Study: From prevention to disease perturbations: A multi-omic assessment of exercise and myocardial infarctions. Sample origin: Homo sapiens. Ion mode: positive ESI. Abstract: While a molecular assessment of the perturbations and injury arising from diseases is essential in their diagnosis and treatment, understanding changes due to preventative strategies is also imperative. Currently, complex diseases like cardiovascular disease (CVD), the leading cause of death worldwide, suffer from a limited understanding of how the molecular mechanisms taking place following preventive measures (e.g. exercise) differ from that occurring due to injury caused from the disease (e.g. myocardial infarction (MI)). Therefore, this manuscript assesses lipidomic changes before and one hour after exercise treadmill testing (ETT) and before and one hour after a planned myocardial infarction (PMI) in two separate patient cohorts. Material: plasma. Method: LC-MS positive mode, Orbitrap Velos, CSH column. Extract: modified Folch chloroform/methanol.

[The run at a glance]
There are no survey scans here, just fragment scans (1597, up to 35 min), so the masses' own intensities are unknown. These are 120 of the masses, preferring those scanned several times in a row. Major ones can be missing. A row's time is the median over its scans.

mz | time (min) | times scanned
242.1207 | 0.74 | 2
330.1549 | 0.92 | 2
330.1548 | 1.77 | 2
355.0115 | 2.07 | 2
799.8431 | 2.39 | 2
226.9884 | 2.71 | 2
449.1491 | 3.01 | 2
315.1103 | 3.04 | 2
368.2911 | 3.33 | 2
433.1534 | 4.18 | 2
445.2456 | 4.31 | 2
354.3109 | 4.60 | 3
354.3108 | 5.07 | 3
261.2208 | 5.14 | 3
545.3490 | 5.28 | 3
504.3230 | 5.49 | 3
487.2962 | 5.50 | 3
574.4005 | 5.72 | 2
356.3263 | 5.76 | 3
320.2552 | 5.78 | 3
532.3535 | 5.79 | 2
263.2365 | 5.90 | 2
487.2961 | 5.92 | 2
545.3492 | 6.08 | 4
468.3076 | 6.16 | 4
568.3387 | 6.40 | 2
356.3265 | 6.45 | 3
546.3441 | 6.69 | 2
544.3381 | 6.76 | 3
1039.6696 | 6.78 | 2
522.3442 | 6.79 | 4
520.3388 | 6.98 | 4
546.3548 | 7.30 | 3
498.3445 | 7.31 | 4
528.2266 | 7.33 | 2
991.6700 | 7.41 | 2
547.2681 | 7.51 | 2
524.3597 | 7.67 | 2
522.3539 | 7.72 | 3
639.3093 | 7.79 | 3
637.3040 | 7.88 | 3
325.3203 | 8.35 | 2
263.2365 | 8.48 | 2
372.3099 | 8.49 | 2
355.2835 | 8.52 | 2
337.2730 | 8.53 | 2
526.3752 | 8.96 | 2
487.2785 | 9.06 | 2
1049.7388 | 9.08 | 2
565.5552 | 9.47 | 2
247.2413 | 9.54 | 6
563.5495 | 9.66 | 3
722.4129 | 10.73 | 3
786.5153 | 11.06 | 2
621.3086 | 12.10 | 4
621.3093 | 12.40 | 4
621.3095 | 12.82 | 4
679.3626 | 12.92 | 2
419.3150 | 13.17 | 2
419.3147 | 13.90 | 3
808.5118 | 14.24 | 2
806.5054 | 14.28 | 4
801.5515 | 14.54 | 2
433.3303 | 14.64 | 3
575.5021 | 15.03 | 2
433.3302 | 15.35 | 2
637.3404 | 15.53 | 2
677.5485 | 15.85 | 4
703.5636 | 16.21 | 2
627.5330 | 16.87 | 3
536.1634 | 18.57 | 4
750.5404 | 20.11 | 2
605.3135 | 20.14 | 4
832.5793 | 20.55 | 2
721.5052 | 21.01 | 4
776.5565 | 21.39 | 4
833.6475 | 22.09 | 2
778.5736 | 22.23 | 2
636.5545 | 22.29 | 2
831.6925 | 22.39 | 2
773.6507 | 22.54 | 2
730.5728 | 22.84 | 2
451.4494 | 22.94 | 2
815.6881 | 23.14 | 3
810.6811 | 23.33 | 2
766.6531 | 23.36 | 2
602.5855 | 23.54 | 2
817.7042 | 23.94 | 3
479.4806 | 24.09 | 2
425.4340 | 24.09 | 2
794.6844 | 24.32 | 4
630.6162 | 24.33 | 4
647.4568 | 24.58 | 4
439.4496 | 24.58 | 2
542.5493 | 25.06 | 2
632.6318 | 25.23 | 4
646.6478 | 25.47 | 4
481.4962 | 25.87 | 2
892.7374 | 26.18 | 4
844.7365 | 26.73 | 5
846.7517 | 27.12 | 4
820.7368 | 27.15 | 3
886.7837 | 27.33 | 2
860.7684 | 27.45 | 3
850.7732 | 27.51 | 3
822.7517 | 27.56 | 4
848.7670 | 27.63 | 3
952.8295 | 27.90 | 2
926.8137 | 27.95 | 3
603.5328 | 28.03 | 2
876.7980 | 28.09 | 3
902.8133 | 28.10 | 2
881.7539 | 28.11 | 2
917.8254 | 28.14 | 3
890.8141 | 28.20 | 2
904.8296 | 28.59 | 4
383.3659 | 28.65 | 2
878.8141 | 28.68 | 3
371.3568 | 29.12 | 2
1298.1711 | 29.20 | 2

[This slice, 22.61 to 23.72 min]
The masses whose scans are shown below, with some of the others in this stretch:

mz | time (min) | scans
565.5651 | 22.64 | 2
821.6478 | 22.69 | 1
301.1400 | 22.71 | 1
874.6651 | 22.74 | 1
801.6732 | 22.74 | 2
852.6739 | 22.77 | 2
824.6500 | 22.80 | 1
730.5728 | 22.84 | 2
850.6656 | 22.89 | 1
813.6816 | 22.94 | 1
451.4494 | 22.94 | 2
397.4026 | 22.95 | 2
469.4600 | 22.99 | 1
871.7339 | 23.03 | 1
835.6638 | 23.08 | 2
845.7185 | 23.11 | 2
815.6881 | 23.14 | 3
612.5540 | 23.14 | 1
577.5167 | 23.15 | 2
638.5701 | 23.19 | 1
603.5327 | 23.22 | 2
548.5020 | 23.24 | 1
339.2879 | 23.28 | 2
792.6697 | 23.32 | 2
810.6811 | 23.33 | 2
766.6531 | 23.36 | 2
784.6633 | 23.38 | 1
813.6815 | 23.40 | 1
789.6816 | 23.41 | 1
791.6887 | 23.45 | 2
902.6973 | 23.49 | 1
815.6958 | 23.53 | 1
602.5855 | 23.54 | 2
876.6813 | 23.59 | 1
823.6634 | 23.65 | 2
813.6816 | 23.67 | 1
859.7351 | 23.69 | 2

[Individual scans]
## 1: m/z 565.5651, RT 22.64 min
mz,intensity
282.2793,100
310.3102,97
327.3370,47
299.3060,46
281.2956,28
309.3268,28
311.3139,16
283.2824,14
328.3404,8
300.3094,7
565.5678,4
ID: [M+H]+ of C36H72N2O2; probably N-[2-(hexadecanoylamino)ethyl]octadecanamide, CCCCCCCCCCCCCCCCCC(=O)NCCNC(=O)CCCCCCCCCCCCCCC or a near isomer. Likely class: Fatty Acyls.
Assigned peaks: 281.2956: C18H37N2+ | 282.2793: C18H36NO+ | 299.3060: C18H39N2O+ | 309.3268: C20H41N2+ | 310.3102: C20H40NO+ | 327.3370: C20H43N2O+ | 565.5678: C36H73N2O2+ (precursor)

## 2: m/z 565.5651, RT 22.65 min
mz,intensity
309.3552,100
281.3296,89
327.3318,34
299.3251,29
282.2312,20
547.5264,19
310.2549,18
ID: Composition C36H73N2O2+; not identified further. A better scan would help confirm this. Much of the strong signal is not assigned to this ion.

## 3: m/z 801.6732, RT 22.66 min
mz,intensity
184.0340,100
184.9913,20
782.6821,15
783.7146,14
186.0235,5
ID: Best ion formula, uncertain: C46H92N2O6P+. The selected precursor is its M+2 isotope peak.

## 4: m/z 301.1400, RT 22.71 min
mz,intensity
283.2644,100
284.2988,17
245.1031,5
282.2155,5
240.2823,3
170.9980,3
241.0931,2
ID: Best ion formula, uncertain: C16H22NaO4+. A better scan would help confirm this.

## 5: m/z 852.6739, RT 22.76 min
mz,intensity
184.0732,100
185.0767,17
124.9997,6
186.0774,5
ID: Likely the lipid PC O-42:5 (C50H92NO7P, [M+H]+). The selected precursor is its M+2 isotope peak.

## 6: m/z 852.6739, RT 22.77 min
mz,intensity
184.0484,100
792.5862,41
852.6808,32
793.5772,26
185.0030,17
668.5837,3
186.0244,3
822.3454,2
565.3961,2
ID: Best ion formula, uncertain: C50H93NO7P+. The selected precursor is its M+2 isotope peak.

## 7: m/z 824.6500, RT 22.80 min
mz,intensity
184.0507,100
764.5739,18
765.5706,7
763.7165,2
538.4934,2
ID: Best ion formula, uncertain: C48H91NO7P+. A better scan would help confirm this.

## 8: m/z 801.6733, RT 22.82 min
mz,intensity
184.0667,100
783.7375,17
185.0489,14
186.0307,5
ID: Best ion formula, uncertain: C46H92N2O6P+. The selected precursor is its M+2 isotope peak.

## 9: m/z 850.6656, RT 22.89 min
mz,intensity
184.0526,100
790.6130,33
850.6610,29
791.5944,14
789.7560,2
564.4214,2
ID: Likely the lipid PC O-42:5 (C50H92NO7P, [M+H]+). A better scan would help confirm this.
Assigned peaks: 790.6130: C47H85NO6P+ (C3H8O lost) | 791.5944: C47H84O7P+ (C3H9N lost) | 850.6610: C50H93NO7P+ (precursor)

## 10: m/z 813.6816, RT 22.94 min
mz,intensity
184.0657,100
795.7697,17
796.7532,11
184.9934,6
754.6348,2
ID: Likely the lipid SM 42:2;O2 (C47H93N2O6P, [M+H]+). A better scan would help confirm this.

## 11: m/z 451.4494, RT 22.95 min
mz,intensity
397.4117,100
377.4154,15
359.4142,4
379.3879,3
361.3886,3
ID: Best ion formula, uncertain: C30H59O2+. Another ion of the same compound would help confirm this.

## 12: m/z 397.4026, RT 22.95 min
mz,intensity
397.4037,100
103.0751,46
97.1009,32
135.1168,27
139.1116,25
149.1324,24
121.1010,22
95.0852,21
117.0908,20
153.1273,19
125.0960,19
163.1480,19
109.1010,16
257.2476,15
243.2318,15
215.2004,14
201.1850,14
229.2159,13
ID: Best ion formula, uncertain: C26H53O2+. Likely class: Fatty Acyls.
Assigned peaks: 95.0852: C7H11+ | 97.1009: C7H13+ | 103.0751: C5H11O2+ | 109.1010: C8H13+ | 117.0908: C6H13O2+ | 121.1010: C9H13+ | 125.0960: C8H13O+ | 135.1168: C10H15+ | 139.1116: C9H15O+ | 149.1324: C11H17+ | 153.1273: C10H17O+ | 163.1480: C12H19+ | 201.1850: C12H25O2+ | 215.2004: C13H27O2+ | 229.2159: C14H29O2+ | 243.2318: C15H31O2+ | 257.2476: C16H33O2+ | 397.4037: C26H53O2+ (precursor)

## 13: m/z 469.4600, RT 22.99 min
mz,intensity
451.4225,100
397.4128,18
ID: Composition C30H61O3+; not identified further. A better scan would help confirm this. Much of the strong signal is not assigned to this ion.

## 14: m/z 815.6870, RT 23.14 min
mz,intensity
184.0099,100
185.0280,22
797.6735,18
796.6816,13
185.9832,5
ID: Best ion formula, uncertain: C47H94N2O6P+. The selected precursor is its M+2 isotope peak.

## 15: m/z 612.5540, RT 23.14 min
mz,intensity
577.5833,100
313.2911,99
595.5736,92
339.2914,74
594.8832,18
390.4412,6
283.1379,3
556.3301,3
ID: Best ion formula, uncertain: C37H74NO5+.

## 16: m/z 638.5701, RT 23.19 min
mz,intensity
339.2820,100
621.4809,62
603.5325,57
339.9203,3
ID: Composition C39H76NO5+; not identified further. Much of the strong signal is not assigned to this ion.

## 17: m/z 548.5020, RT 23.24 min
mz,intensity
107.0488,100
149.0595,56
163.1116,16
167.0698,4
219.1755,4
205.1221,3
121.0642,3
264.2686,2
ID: [M+NH4]+ of C35H62O3; probably Irganox 1076, CCCCCCCCCCCCCCCCCCOC(=O)CCc1cc(C(C)(C)C)c(O)c(C(C)(C)C)c1 or a near isomer.
Assigned peaks: 107.0488: C7H7O+ | 149.0595: C9H9O2+ | 163.1116: C11H15O+ | 167.0698: C9H11O3+

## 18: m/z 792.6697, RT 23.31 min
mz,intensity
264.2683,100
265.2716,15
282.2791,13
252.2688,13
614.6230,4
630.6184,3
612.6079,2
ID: Tentatively the lipid HexCer 42:2;O2 (C48H91NO8, [M+H-H2O]+).
Assigned peaks: 252.2688: C17H34N+ | 264.2683: C18H34N+ | 282.2791: C18H36NO+ | 614.6230: C42H80NO+

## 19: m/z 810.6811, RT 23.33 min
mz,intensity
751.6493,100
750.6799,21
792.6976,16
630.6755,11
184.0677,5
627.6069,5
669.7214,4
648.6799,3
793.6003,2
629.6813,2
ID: Composition C48H92NO8+; not identified further. A better scan would help confirm this.

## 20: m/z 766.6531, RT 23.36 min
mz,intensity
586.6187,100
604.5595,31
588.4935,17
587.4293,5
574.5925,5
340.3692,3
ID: Composition C46H88NO7+; not identified further. A better scan would help confirm this.

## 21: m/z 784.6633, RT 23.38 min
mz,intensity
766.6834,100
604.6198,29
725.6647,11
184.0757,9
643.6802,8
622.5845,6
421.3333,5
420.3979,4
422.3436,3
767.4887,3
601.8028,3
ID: Best ion formula, uncertain: C46H90NO8+. A better scan would help confirm this. Much of the strong signal is not assigned to this ion.

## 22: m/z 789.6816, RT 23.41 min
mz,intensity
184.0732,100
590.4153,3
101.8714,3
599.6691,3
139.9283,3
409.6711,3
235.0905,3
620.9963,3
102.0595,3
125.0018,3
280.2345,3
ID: Fragments are those of a sphingomyelin. Mass fits SM 40:0;O2, C45H93N2O6P, as [M+H]+.
Assigned peaks: 184.0732: C5H15NO4P+

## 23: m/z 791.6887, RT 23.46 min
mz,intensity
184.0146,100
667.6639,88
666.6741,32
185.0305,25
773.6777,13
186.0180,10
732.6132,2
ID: Best ion formula, uncertain: C45H94N2O6P+. The selected precursor is its M+2 isotope peak.

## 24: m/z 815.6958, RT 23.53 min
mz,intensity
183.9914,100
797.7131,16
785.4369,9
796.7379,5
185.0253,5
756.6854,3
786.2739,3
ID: Likely the lipid SM 42:1;O2 (C47H95N2O6P, [M+H]+). A better scan would help confirm this.
Assigned peaks: 183.9914: C7H5O4P+•

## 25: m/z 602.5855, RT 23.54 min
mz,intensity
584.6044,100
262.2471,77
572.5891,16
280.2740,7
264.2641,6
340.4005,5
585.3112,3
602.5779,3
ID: Best ion formula, uncertain: C40H76NO2+. Much of the strong signal is not assigned to this ion.

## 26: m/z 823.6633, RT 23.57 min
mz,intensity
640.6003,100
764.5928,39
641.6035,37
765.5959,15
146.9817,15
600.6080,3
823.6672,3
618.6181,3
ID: Ion C46H93N2NaO6P+, likely [M+Na]+ of C46H93N2O6P; structure open. Likely class: Sphingolipids.
Assigned peaks: 146.9817: C2H5NaO4P+ | 764.5928: C43H84NNaO6P+ (C3H9N lost) | 823.6672: C46H93N2NaO6P+ (precursor)

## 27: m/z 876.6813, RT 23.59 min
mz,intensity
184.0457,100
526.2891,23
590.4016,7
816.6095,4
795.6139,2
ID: Best ion formula, uncertain: C52H95NO7P+. A better scan would help confirm this.

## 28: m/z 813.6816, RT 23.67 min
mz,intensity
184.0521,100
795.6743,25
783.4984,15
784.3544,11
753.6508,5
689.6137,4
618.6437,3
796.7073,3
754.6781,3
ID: Best ion formula, uncertain: C47H94N2O6P+. A better scan would help confirm this.
Assigned peaks: 753.6508: C46H90O5P+ (CH4N2O lost) | 795.6743: C47H92N2O5P+ (H2O lost)

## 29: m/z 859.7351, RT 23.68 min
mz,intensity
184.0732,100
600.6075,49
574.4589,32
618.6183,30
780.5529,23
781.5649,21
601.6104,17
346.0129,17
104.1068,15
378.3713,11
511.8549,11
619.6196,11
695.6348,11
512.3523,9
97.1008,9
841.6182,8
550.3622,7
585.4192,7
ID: Fragments with one fitting formula: 104.1068 C5H14NO+, 97.1008 C7H13+.

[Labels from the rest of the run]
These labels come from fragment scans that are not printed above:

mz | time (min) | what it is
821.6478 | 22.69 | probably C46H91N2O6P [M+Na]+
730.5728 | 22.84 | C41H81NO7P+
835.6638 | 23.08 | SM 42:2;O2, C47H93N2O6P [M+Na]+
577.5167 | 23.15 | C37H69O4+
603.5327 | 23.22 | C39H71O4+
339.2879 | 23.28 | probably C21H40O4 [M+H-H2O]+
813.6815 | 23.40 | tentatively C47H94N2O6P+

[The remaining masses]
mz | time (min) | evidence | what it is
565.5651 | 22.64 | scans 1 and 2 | likely N-[2-(hexadecanoylamino)ethyl]octadecanamide or an isomer, C36H72N2O2 [M+H]+, usually a lab contaminant
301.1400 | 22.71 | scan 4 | tentatively C16H22NaO4+
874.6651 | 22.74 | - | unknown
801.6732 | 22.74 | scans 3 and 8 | perhaps an isotope peak of C46H92N2O6P+
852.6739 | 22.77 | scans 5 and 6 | perhaps an isotope peak of C50H93NO7P+
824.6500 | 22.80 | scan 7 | tentatively C48H91NO7P+
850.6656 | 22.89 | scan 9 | likely PC O-42:5, C50H92NO7P [M+H]+
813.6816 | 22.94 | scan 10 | likely SM 42:2;O2, C47H93N2O6P [M+H]+
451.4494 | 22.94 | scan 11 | tentatively C30H59O2+
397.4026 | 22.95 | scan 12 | tentatively C26H53O2+
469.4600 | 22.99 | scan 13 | probably C30H61O3+ (the spectrum may be mixed)
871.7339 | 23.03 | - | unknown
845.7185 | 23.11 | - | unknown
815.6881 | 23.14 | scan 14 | perhaps an isotope peak of C47H94N2O6P+
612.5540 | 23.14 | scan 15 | tentatively C37H74NO5+
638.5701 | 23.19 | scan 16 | probably C39H76NO5+ (the spectrum may be mixed)
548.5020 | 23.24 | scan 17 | likely Irganox 1076 or an isomer, C35H62O3 [M+NH4]+, usually a lab contaminant
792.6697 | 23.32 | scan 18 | tentatively HexCer 42:2;O2, C48H91NO8 [M+H-H2O]+
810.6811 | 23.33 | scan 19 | probably C48H92NO8+
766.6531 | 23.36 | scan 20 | probably C46H88NO7+
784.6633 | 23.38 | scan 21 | tentatively C46H90NO8+ (the spectrum may be mixed)
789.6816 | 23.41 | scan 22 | SM 40:0;O2, C45H93N2O6P [M+H]+
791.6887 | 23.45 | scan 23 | perhaps an isotope peak of C45H94N2O6P+
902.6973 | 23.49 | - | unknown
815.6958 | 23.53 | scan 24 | likely SM 42:1;O2, C47H95N2O6P [M+H]+
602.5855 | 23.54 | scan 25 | tentatively C40H76NO2+ (the spectrum may be mixed)
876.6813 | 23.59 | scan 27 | tentatively C52H95NO7P+
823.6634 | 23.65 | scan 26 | probably C46H93N2O6P [M+Na]+
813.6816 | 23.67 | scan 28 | tentatively C47H94N2O6P+
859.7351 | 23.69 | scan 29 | unknown